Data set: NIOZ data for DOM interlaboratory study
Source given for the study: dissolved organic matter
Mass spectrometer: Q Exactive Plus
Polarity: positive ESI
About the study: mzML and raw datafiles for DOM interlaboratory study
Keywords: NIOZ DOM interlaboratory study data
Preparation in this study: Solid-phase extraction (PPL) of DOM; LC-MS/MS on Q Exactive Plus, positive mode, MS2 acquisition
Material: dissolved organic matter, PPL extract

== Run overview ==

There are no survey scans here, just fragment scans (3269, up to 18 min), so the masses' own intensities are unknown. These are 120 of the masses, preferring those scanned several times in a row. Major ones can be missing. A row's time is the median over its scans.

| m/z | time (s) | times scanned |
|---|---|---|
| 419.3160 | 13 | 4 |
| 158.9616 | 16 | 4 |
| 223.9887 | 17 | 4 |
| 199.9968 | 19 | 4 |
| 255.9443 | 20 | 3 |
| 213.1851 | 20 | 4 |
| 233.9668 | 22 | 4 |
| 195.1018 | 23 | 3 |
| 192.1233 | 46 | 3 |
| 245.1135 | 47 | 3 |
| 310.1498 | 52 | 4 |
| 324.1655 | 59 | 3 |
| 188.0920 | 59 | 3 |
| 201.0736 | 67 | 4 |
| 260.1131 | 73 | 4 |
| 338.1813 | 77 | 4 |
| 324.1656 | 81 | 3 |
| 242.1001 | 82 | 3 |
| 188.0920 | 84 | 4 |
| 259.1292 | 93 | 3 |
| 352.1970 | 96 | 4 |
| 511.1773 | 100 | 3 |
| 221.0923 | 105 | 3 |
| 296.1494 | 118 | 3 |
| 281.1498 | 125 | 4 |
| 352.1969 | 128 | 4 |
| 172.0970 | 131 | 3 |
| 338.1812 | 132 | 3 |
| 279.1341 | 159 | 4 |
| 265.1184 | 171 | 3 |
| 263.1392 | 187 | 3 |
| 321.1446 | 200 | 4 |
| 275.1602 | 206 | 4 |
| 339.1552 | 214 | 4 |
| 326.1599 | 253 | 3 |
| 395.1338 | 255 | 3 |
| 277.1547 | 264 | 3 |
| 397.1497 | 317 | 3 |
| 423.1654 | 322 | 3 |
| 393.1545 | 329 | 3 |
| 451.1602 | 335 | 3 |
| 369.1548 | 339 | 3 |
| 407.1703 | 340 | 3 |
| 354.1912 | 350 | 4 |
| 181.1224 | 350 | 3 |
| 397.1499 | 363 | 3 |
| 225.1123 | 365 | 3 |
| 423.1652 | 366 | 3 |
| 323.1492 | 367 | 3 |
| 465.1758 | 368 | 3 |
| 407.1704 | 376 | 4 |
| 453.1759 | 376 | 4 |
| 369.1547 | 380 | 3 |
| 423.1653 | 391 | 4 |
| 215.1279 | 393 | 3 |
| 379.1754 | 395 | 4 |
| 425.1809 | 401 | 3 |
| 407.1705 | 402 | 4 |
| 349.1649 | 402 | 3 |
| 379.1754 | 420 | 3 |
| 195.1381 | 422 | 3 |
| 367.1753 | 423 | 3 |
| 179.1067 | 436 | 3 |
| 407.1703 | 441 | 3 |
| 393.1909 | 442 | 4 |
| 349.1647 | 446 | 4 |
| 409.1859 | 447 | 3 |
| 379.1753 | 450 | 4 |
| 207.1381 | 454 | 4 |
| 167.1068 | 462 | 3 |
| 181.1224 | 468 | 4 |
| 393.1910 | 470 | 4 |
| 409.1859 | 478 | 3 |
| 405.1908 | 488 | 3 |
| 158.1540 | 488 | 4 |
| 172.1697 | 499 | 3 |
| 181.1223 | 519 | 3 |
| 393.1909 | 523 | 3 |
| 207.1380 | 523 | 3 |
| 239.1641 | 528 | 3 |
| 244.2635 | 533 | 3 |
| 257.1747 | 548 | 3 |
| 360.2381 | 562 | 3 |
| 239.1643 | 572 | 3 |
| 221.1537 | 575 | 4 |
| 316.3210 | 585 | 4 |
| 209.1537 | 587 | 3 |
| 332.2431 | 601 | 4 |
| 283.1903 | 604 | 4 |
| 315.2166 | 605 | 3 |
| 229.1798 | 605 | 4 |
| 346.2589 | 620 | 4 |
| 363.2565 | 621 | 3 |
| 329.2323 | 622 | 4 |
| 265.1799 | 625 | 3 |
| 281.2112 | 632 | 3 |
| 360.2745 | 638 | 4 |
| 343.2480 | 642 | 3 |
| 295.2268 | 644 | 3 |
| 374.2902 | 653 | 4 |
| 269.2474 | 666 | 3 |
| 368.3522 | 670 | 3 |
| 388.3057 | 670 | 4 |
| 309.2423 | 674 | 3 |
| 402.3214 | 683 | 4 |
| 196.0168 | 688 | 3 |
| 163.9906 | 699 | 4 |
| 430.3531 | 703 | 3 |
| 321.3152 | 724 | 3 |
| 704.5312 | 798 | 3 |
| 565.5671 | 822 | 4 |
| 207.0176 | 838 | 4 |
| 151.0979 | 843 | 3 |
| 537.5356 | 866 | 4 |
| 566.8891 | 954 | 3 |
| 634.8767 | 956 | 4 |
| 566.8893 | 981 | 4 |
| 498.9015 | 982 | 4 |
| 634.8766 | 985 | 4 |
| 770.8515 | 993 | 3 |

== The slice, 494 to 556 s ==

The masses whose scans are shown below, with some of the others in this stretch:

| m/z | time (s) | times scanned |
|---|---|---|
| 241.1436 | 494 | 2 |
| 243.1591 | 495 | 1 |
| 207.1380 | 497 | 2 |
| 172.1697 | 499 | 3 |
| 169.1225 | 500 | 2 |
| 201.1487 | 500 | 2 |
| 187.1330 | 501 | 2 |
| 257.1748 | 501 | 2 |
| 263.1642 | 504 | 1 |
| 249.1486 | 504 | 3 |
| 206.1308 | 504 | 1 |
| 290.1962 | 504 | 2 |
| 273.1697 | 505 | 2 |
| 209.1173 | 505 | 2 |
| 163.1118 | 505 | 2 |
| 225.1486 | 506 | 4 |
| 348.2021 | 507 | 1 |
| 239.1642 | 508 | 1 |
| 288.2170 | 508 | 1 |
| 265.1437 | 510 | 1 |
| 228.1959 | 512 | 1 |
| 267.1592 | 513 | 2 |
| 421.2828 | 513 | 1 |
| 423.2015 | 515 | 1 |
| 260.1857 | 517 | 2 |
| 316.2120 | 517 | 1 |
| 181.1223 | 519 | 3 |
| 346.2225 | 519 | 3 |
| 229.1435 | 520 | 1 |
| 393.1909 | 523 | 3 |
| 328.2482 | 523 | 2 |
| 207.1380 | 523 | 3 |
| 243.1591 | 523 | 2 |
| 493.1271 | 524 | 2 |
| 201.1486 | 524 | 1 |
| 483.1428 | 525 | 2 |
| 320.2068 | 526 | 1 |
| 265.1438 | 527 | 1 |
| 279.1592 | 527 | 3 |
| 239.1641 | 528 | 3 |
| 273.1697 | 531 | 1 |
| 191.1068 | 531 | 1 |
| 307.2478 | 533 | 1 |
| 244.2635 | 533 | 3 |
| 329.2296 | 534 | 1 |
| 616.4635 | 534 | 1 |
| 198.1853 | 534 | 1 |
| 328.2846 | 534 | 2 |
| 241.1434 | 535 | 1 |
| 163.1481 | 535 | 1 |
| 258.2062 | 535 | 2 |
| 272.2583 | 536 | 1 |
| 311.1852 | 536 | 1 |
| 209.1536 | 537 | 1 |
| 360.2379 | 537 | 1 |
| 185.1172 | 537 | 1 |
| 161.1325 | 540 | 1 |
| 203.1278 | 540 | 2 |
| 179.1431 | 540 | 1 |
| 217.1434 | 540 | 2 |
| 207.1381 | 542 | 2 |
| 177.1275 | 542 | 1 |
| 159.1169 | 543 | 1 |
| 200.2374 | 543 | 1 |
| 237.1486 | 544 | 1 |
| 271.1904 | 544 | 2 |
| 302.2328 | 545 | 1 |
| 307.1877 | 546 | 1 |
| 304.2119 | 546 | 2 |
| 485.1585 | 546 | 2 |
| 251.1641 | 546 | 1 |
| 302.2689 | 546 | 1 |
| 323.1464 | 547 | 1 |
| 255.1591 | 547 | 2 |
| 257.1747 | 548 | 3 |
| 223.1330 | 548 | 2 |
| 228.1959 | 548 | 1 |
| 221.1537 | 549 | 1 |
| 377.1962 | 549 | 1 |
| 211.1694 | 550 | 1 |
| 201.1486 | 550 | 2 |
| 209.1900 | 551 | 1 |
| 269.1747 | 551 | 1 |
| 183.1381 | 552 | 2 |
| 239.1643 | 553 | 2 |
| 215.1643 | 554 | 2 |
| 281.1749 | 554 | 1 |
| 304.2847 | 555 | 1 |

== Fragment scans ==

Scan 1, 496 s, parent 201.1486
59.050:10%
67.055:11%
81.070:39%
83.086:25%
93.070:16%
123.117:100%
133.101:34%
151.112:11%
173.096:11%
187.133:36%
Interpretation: Ion C11H21O3+, likely [M+H]+ of C11H20O3; structure open. Class: Fatty Acyls.
Peak assignments:
  187.133 C10H19O3+ (CH2 lost)
  151.112 C10H15O+
  133.101 C10H13+
  123.117 C9H15+ (C2H6O3 lost)
  93.070 C7H9+
  83.086 C6H11+
  81.070 C6H9+
  67.055 C5H7+
  59.050 C3H7O+
Candidates for C11H20O3 [M+H]+, with the chance of each:
  Methyl 9-oxodecanoate, COC(=O)CCCCCCCC(C)=O: 0.43
  methyl (2S,4S,6R)-2,4,6-trimethyl-7-oxoheptanoate, COC(=O)C(C)CC(C)CC(C)C=O: 0.05
  none of these: 0.52

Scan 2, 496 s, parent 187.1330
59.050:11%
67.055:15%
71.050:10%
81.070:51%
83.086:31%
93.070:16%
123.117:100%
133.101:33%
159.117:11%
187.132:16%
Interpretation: The ion is C10H19O3+. Possibly formed in the source.
Peak assignments:
  187.132 precursor
  133.101 C10H13+ (3 H2O lost)
  123.117 C9H15+ (CH2O2 + H2O lost)
  93.070 C7H9+
  83.086 C6H11+
  81.070 C6H9+
  71.050 C4H7O+
  67.055 C5H7+
  59.050 C3H7O+

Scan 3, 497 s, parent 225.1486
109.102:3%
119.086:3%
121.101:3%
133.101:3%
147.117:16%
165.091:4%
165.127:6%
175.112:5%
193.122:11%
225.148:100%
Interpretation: The ion is C13H21O3+.
Peak assignments:
  225.148 precursor
  193.122 C12H17O2+ (CH4O lost)
  175.112 C12H15O+
  165.127 C11H17O+ (C2H4O2 lost)
  165.091 C10H13O2+ (C3H8O lost)
  147.117 C11H15+ (C2H6O3 lost)
  133.101 C10H13+ (C3H8O3 lost)
  121.101 C9H13+
  119.086 C9H11+
  109.102 C8H13+

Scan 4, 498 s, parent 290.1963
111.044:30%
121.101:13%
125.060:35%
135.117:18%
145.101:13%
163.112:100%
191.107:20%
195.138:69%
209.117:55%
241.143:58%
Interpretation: Ion C14H28NO5+, likely [M+NH4]+ of C14H24O5; structure open.
Peak assignments:
  241.143 C13H21O4+
  209.117 C12H17O3+
  195.138 C12H19O2+
  191.107 C12H15O2+
  163.112 C11H15O+
  145.101 C11H13+
  135.117 C10H15+
  125.060 C7H9O2+
  121.101 C9H13+
  111.044 C6H7O2+
Candidates for C14H24O5 [M+NH4]+, with the chance of each:
  dimethyl 6-oxododecanedioate, COC(=O)CCCCCC(=O)CCCCC(=O)OC: 0.10
  none of these: 0.90

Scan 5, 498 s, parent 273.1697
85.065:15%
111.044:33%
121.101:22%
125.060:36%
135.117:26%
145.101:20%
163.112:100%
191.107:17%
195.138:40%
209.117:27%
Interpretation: Elutes with scan 4, and together they fit one molecule, C14H24O5, as [M+NH4]+ there and [M+H]+ here. That would make the ion C14H25O5+.
Peak assignments:
  209.117 C12H17O3+
  195.138 C12H19O2+ (C2H6O3 lost)
  191.107 C12H15O2+
  163.112 C11H15O+
  145.101 C11H13+
  135.117 C10H15+
  125.060 C7H9O2+
  121.101 C9H13+
  111.044 C6H7O2+
  85.065 C5H9O+

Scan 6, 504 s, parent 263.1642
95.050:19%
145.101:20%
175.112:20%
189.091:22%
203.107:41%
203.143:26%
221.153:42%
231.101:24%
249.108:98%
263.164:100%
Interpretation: The ion is C16H23O3+.
Peak assignments:
  263.164 precursor
  221.153 C14H21O2+ (C2H2O lost)
  203.143 C14H19O+ (C2H4O2 lost)
  203.107 C13H15O2+ (C3H8O lost)
  189.091 C12H13O2+ (C4H10O lost)
  175.112 C12H15O+ (C4H8O2 lost)
  145.101 C11H13+
  95.050 C6H7O+

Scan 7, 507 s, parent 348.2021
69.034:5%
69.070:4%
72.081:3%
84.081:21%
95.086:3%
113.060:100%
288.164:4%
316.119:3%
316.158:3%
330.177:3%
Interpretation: Best ion formula, uncertain: C16H30NO7+.
Peak assignments:
  113.060 C6H9O2+
  69.034 C4H5O+

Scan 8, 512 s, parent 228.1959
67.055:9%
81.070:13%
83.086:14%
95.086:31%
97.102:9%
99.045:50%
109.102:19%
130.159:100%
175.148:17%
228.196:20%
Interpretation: Ion C13H26NO2+, likely [M+H]+ of C13H25NO2; structure open. This scan alone may not settle the call.
Peak assignments:
  228.196 precursor
  175.148 C13H19+ (2 H2O + NH3 lost)
  130.159 C8H20N+ (C5H6O2 lost)
  109.102 C8H13+
  99.045 C5H7O2+
  97.102 C7H13+
  95.086 C7H11+
  83.086 C6H11+
  81.070 C6H9+
  67.055 C5H7+

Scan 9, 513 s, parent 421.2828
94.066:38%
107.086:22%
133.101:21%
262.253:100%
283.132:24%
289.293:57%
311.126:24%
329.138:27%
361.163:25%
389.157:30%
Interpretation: Best ion formula, uncertain: C20H42N2O5P+.
Peak assignments:
  262.253 C18H32N+
  133.101 C10H13+
  107.086 C8H11+
  94.066 C6H8N+

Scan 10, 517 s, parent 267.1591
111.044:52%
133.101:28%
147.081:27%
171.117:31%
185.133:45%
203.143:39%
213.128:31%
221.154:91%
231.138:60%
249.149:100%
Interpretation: Ion C15H23O4+, likely [M+H]+ of C15H22O4; structure open.
Peak assignments:
  249.149 C15H21O3+ (H2O lost)
  231.138 C15H19O2+ (2 H2O lost)
  221.154 C14H21O2+ (CH2O2 lost)
  213.128 C15H17O+ (3 H2O lost)
  203.143 C14H19O+ (CH2O2 + H2O lost)
  185.133 C14H17+
  171.117 C13H15+
  147.081 C10H11O+
  133.101 C10H13+
  111.044 C6H7O2+

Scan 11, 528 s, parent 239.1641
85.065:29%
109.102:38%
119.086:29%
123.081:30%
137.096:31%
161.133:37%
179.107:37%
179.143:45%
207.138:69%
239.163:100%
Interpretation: Neutral losses: CH4O to 207.138, C2H4O2 to 179.143. By mass alone: 161.133 C12H17+, 137.096 C9H13O+, 123.081 C8H11O+, 119.086 C9H11+, 109.102 C8H13+, 85.065 C5H9O+.

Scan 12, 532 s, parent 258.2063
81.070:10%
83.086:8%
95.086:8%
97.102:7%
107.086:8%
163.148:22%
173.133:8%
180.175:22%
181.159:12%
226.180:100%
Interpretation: Ion C14H28NO3+, likely [M+H]+ of C14H27NO3; structure open. Class: Fatty Acyls.
Peak assignments:
  226.180 C13H24NO2+ (CH4O lost)
  181.159 C12H21O+ (C2H7NO2 lost)
  180.175 C12H22N+ (C2H6O3 lost)
  173.133 C13H17+
  163.148 C12H19+
  107.086 C8H11+
  97.102 C7H13+
  95.086 C7H11+
  83.086 C6H11+
  81.070 C6H9+
Candidates for C14H27NO3 [M+H]+, with the chance of each:
  COC(=O)CCCCCCCCCCCC(N)=O (in silico): 0.09
  14-amino-14-oxotetradecanoic acid, NC(=O)CCCCCCCCCCCCC(=O)O (in silico): 0.03
  none of these: 0.88

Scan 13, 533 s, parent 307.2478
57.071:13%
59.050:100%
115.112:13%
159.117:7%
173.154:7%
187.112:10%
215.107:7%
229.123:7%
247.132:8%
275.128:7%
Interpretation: Ion C16H35O5+, likely [M+H]+ of C16H34O5; structure open. Class: Organooxygen compounds.
Peak assignments:
  173.154 C10H21O2+
  159.117 C12H15+
  115.112 C7H15O+
  59.050 C3H7O+
  57.071 C4H9+
Candidates for C16H34O5 [M+H]+, with the chance of each:
  3-[3-[3-(3-butoxypropoxy)propoxy]propoxy]propan-1-ol, CCCCOCCCOCCCOCCCOCCCO: 0.22
  CCCCOCC(C)OCC(C)OCC(C)OCC(C)O: 0.14
  none of these: 0.64

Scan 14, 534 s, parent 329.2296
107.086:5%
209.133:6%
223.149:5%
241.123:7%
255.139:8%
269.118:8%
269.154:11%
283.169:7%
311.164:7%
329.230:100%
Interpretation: Comes out with scan 13, and the two masses fit one molecule, C16H34O5, as [M+H]+ there and [M+Na]+ here. So this ion is probably C16H34NaO5+.

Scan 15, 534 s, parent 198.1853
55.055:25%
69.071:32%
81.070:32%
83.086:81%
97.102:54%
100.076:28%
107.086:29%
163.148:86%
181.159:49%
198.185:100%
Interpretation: The ion is C12H24NO+.
Peak assignments:
  198.185 precursor
  181.159 C12H21O+ (NH3 lost)
  163.148 C12H19+ (H2O + NH3 lost)
  107.086 C8H11+
  100.076 C5H10NO+ (C7H14 lost)
  97.102 C7H13+
  83.086 C6H11+
  81.070 C6H9+
  69.071 C5H9+
  55.055 C4H7+

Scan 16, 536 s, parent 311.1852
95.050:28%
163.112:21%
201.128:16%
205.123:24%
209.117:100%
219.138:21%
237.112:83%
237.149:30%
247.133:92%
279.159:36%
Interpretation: The ion is C17H27O5+.
Peak assignments:
  279.159 C16H23O4+ (CH4O lost)
  247.133 C15H19O3+
  237.149 C14H21O3+ (C3H6O2 lost)
  237.112 C13H17O4+ (C4H10O lost)
  219.138 C14H19O2+ (C3H8O3 lost)
  209.117 C12H17O3+
  205.123 C13H17O2+
  201.128 C14H17O+
  163.112 C11H15O+
  95.050 C6H7O+

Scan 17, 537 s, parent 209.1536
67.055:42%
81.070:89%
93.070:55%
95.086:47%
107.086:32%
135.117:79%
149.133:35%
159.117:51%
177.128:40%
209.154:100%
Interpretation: The ion is C13H21O2+.
Peak assignments:
  209.154 precursor
  177.128 C12H17O+ (CH4O lost)
  159.117 C12H15+
  149.133 C11H17+ (C2H4O2 lost)
  135.117 C10H15+ (C3H6O2 lost)
  107.086 C8H11+
  95.086 C7H11+
  93.070 C7H9+
  81.070 C6H9+
  67.055 C5H7+

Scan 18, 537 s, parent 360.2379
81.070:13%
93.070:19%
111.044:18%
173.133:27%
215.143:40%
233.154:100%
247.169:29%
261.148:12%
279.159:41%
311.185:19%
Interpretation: Ion C18H34NO6+, likely [M+NH4]+ of C18H30O6; structure open.
Peak assignments:
  279.159 C16H23O4+
  261.148 C16H21O3+
  247.169 C16H23O2+
  233.154 C15H21O2+
  215.143 C15H19O+
  173.133 C13H17+
  111.044 C6H7O2+
  93.070 C7H9+
  81.070 C6H9+

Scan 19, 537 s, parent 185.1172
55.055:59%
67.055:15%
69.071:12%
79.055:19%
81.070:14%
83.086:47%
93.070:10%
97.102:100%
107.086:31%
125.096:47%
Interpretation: The ion is C10H17O3+.
Peak assignments:
  125.096 C8H13O+ (C2H4O2 lost)
  107.086 C8H11+ (C2H6O3 lost)
  97.102 C7H13+ (C3H4O3 lost)
  93.070 C7H9+ (C3H8O3 lost)
  83.086 C6H11+
  81.070 C6H9+
  79.055 C6H7+
  69.071 C5H9+
  67.055 C5H7+
  55.055 C4H7+

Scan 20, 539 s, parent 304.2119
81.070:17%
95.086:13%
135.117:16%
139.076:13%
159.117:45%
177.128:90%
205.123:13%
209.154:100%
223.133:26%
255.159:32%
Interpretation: The ion is C15H30NO5+.
Peak assignments:
  255.159 C14H23O4+
  223.133 C13H19O3+
  209.154 C13H21O2+
  205.123 C13H17O2+
  177.128 C12H17O+
  159.117 C12H15+
  139.076 C8H11O2+
  135.117 C10H15+
  95.086 C7H11+
  81.070 C6H9+

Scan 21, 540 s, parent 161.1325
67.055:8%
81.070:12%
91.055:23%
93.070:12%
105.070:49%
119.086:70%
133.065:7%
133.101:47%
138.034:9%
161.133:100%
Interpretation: The ion is C12H17+.
Peak assignments:
  161.133 precursor
  133.101 C10H13+ (C2H4 lost)
  119.086 C9H11+ (C3H6 lost)
  105.070 C8H9+ (C4H8 lost)
  93.070 C7H9+ (C5H8 lost)
  91.055 C7H7+ (C5H10 lost)
  81.070 C6H9+ (C6H8 lost)
  67.055 C5H7+ (C7H10 lost)

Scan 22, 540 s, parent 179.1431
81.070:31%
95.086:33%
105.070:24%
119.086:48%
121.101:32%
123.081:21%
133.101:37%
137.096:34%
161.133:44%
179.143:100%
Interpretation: The ion is C12H19O+.
Peak assignments:
  179.143 precursor
  161.133 C12H17+ (H2O lost)
  137.096 C9H13O+ (C3H6 lost)
  133.101 C10H13+ (C2H6O lost)
  123.081 C8H11O+ (C4H8 lost)
  121.101 C9H13+ (C3H6O lost)
  119.086 C9H11+ (C3H8O lost)
  105.070 C8H9+ (C4H10O lost)
  95.086 C7H11+ (C5H8O lost)
  81.070 C6H9+ (C6H10O lost)

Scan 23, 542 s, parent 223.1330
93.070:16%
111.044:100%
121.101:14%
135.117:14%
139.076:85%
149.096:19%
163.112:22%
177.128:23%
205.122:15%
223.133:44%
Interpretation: The ion is C13H19O3+.
Peak assignments:
  223.133 precursor
  205.122 C13H17O2+ (H2O lost)
  177.128 C12H17O+ (CH2O2 lost)
  163.112 C11H15O+ (C2H4O2 lost)
  149.096 C10H13O+ (C3H6O2 lost)
  139.076 C8H11O2+ (C5H8O lost)
  135.117 C10H15+ (C3H4O3 lost)
  121.101 C9H13+
  111.044 C6H7O2+
  93.070 C7H9+

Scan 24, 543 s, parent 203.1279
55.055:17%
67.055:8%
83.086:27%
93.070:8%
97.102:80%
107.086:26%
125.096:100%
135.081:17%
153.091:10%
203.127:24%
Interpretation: The ion is C10H19O4+. Possibly formed in the source.
Peak assignments:
  203.127 precursor
  153.091 C9H13O2+
  135.081 C9H11O+
  125.096 C8H13O+ (C2H6O3 lost)
  107.086 C8H11+
  97.102 C7H13+
  93.070 C7H9+
  83.086 C6H11+
  67.055 C5H7+
  55.055 C4H7+

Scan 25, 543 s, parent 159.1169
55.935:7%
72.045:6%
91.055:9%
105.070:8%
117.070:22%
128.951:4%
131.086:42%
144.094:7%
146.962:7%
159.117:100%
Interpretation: The ion is C12H15+.
Peak assignments:
  159.117 precursor
  144.094 C11H12+•
  131.086 C10H11+ (C2H4 lost)
  117.070 C9H9+ (C3H6 lost)
  105.070 C8H9+ (C4H6 lost)
  91.055 C7H7+ (C5H8 lost)

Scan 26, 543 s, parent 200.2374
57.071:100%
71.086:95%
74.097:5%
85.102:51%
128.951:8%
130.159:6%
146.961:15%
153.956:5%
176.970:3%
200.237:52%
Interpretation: The ion is C13H30N+. Class: Organonitrogen compounds.
Peak assignments:
  200.237 precursor
  130.159 C8H20N+ (C5H10 lost)
  85.102 C6H13+
  74.097 C4H12N+
  71.086 C5H11+
  57.071 C4H9+

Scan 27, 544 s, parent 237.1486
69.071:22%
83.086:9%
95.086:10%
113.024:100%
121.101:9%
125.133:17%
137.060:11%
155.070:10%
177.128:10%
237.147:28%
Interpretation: The ion is C14H21O3+.
Peak assignments:
  237.147 precursor
  177.128 C12H17O+ (C2H4O2 lost)
  155.070 C8H11O3+ (C6H10 lost)
  137.060 C8H9O2+
  125.133 C9H17+
  121.101 C9H13+
  113.024 C5H5O3+
  95.086 C7H11+
  83.086 C6H11+
  69.071 C5H9+

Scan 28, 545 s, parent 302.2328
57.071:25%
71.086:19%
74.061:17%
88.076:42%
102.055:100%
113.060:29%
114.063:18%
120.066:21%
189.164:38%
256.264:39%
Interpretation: The ion is C16H32NO4+.
Peak assignments:
  189.164 C14H21+
  120.066 C4H10NO3+
  113.060 C6H9O2+
  102.055 C4H8NO2+
  88.076 C4H10NO+
  74.061 C3H8NO+
  71.086 C5H11+
  57.071 C4H9+

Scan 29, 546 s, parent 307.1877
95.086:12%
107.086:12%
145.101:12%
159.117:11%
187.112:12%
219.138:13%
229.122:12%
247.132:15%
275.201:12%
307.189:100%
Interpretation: The ion is C16H28NaO4+. This ion alone may not settle the call.
Peak assignments:
  307.189 precursor
  247.132 C13H20NaO3+ (C3H8O lost)
  219.138 C14H19O2+
  187.112 C13H15O+
  159.117 C12H15+
  145.101 C11H13+
  107.086 C8H11+
  95.086 C7H11+

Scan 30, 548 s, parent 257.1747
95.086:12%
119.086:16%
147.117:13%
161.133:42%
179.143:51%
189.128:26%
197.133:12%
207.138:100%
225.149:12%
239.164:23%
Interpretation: Ion C14H25O4+, likely [M+H]+ of C14H24O4; structure open.
Peak assignments:
  225.149 C13H21O3+ (CH4O lost)
  207.138 C13H19O2+
  189.128 C13H17O+
  179.143 C12H19O+ (C2H6O3 lost)
  161.133 C12H17+
  147.117 C11H15+
  119.086 C9H11+
  95.086 C7H11+

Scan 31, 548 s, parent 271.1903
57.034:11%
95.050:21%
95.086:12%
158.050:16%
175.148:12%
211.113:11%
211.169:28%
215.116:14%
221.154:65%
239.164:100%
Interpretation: Ion C15H27O4+, likely [M+H]+ of C15H26O4; structure open.
Peak assignments:
  239.164 C14H23O3+ (CH4O lost)
  221.154 C14H21O2+
  211.169 C13H23O2+ (C2H4O2 lost)
  175.148 C13H19+
  95.086 C7H11+
  95.050 C6H7O+
  57.034 C3H5O+

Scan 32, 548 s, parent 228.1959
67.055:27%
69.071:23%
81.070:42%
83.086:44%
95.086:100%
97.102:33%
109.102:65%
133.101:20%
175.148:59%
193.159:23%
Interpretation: The ion is C13H26NO2+. Class: Fatty Acyls.
Peak assignments:
  193.159 C13H21O+ (H2O + NH3 lost)
  175.148 C13H19+ (2 H2O + NH3 lost)
  133.101 C10H13+
  109.102 C8H13+
  97.102 C7H13+
  95.086 C7H11+
  83.086 C6H11+
  81.070 C6H9+
  69.071 C5H9+
  67.055 C5H7+

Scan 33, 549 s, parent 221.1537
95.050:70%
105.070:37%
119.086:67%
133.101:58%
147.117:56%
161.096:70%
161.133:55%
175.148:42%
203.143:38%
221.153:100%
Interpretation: The ion is C14H21O2+.
Peak assignments:
  221.153 precursor
  203.143 C14H19O+ (H2O lost)
  175.148 C13H19+ (CH2O2 lost)
  161.133 C12H17+ (C2H4O2 lost)
  161.096 C11H13O+ (C3H8O lost)
  147.117 C11H15+ (C3H6O2 lost)
  133.101 C10H13+ (C4H8O2 lost)
  119.086 C9H11+
  105.070 C8H9+
  95.050 C6H7O+

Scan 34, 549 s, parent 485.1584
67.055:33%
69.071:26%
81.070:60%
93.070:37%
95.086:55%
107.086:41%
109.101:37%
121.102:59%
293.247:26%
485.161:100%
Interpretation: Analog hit: syringaresinol | COc1cc(C2OCC3C(c4cc(OC)c(O)c(OC)c4)OCC23)cc(OC)c1O | [M+K]+ | delta +28.0313 | +C2H4. 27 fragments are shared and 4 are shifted. Formula C24H30O8, [M+K]+. The scaffold is a hypothesis.
Peak assignments:
  485.161 precursor
  121.102 C9H13+
  109.101 C8H13+
  107.086 C8H11+
  95.086 C7H11+
  93.070 C7H9+
  81.070 C6H9+
  69.071 C5H9+
  67.055 C5H7+

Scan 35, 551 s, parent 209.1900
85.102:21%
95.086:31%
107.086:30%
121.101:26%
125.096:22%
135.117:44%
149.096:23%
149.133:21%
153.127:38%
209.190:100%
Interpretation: The ion is C14H25O+.
Peak assignments:
  209.190 precursor
  153.127 C10H17O+ (C4H8 lost)
  149.133 C11H17+ (C3H8O lost)
  135.117 C10H15+ (C4H10O lost)
  125.096 C8H13O+ (C6H12 lost)
  121.101 C9H13+ (C5H12O lost)
  107.086 C8H11+
  95.086 C7H11+
  85.102 C6H13+

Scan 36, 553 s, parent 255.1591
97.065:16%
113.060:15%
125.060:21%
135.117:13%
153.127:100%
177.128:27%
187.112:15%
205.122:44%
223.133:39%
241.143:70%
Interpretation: The ion is C14H23O4+.
Peak assignments:
  241.143 C13H21O4+ (CH2 lost)
  223.133 C13H19O3+ (CH4O lost)
  205.122 C13H17O2+
  187.112 C13H15O+
  177.128 C12H17O+ (C2H6O3 lost)
  153.127 C10H17O+
  135.117 C10H15+
  125.060 C7H9O2+
  113.060 C6H9O2+
  97.065 C6H9O+

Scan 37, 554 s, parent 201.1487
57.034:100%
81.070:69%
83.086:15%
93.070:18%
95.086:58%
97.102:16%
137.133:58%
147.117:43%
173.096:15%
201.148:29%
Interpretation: Ion C11H21O3+, likely [M+H]+ of C11H20O3; structure open.
Peak assignments:
  201.148 precursor
  147.117 C11H15+ (3 H2O lost)
  137.133 C10H17+ (CH2O2 + H2O lost)
  97.102 C7H13+
  95.086 C7H11+
  93.070 C7H9+
  83.086 C6H11+
  81.070 C6H9+
  57.034 C3H5O+
Candidates for C11H20O3 [M+H]+, with the chance of each:
  8-propionyl caprylic acid, CCC(=O)CCCCCCCC(=O)O: 0.18
  none of these: 0.82

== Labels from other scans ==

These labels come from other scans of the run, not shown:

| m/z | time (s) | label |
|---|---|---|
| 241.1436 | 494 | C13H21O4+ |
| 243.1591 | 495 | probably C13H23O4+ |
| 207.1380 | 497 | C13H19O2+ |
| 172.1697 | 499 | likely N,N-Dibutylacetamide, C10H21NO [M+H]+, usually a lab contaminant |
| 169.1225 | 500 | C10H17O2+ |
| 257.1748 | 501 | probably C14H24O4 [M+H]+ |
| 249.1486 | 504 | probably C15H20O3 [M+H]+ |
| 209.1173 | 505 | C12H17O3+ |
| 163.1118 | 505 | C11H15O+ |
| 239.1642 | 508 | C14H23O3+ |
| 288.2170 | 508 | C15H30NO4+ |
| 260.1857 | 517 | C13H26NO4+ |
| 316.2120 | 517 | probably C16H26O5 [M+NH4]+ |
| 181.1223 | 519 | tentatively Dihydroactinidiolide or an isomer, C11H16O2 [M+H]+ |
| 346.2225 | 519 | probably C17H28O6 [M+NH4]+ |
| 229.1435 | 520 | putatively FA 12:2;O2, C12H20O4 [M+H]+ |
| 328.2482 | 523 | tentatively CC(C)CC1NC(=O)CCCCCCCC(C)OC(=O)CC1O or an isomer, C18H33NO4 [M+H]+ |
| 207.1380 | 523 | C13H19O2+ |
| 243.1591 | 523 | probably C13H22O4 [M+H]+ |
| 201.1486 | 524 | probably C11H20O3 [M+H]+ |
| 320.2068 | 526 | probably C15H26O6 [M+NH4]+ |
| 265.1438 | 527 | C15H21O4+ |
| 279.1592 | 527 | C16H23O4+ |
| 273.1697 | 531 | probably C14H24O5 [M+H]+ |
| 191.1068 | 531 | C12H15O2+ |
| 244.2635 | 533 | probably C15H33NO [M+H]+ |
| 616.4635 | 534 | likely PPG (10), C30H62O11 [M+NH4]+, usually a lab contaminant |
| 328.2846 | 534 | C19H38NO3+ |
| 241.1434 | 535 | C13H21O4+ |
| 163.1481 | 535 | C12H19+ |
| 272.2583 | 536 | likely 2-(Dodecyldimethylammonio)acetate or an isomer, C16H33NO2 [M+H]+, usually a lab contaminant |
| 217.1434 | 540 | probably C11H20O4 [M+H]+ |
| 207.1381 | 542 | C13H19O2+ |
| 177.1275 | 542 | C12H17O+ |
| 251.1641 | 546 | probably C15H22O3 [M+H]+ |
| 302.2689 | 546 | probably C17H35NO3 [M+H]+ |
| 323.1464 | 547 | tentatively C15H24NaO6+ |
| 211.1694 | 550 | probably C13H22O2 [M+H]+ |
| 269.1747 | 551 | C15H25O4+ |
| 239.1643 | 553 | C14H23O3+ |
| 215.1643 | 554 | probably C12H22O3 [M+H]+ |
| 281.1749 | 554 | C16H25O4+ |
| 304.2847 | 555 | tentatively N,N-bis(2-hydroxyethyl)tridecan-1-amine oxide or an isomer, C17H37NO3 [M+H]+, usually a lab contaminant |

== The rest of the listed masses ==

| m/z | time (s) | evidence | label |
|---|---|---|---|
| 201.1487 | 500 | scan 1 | probably C11H20O3 [M+H]+ |
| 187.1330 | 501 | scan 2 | C10H19O3+ |
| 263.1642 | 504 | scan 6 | C16H23O3+ |
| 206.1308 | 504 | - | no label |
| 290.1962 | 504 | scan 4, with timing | probably [M+NH4]+ of the molecule that gives 273.1697 (C14H24O5) |
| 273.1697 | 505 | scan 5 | probably C14H24O5 [M+H]+ |
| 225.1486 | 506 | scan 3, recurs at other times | C13H21O3+ (perhaps background, or a peak's tail) |
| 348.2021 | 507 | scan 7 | tentatively C16H30NO7+ |
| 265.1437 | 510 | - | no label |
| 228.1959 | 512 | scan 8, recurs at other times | probably C13H25NO2 [M+H]+ (perhaps background, or a peak's tail) |
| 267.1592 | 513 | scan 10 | probably C15H22O4 [M+H]+ |
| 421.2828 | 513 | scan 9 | tentatively C20H42N2O5P+ |
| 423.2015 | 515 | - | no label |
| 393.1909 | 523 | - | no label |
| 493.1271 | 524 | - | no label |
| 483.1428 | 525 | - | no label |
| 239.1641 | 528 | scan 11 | no label |
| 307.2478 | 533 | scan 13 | probably C16H34O5 [M+H]+ |
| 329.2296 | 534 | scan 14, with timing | probably [M+Na]+ of the molecule that gives 307.2478 (C16H34O5) |
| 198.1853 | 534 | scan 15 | C12H24NO+ |
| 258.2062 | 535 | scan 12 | probably C14H27NO3 [M+H]+ |
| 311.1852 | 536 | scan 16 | C17H27O5+ |
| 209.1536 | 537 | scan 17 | C13H21O2+ |
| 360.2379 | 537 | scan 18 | probably C18H30O6 [M+NH4]+ |
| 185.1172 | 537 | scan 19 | C10H17O3+ |
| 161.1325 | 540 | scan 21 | C12H17+ |
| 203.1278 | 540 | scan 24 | C10H19O4+ |
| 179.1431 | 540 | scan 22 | C12H19O+ |
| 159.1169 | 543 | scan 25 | C12H15+ |
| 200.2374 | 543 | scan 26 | C13H30N+ |
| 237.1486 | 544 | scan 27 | C14H21O3+ |
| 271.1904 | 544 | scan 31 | probably C15H26O4 [M+H]+ |
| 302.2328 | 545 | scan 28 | C16H32NO4+ |
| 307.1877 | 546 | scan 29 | probably C16H28NaO4+ |
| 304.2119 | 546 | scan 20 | C15H30NO5+ |
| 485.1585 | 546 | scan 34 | probably C24H30O8 [M+K]+ |
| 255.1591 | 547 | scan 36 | C14H23O4+ |
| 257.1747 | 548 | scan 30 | probably C14H24O4 [M+H]+ |
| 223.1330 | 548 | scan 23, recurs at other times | C13H19O3+ (perhaps background, or a peak's tail) |
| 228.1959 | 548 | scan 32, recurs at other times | C13H26NO2+ (perhaps background, or a peak's tail) |
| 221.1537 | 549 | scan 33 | C14H21O2+ |
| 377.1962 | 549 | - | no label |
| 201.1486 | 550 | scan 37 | probably C11H20O3 [M+H]+ |
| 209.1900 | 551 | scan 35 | C14H25O+ |
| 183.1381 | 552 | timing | probably [M+H-H2O]+ of the molecule that gives 201.1486 (C11H20O3) |

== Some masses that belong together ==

- At 505 s, 2 masses probably come from one molecule, C14H24O5: 273.1697 [M+H]+ and 290.1962 [M+NH4]+.
- At 533 s, 2 masses probably come from one molecule, C16H34O5: 307.2478 [M+H]+ and 329.2296 [M+Na]+.
- At 550 s, 2 masses probably come from one molecule, C11H20O3: 201.1486 [M+H]+ and 183.1381 [M+H-H2O]+.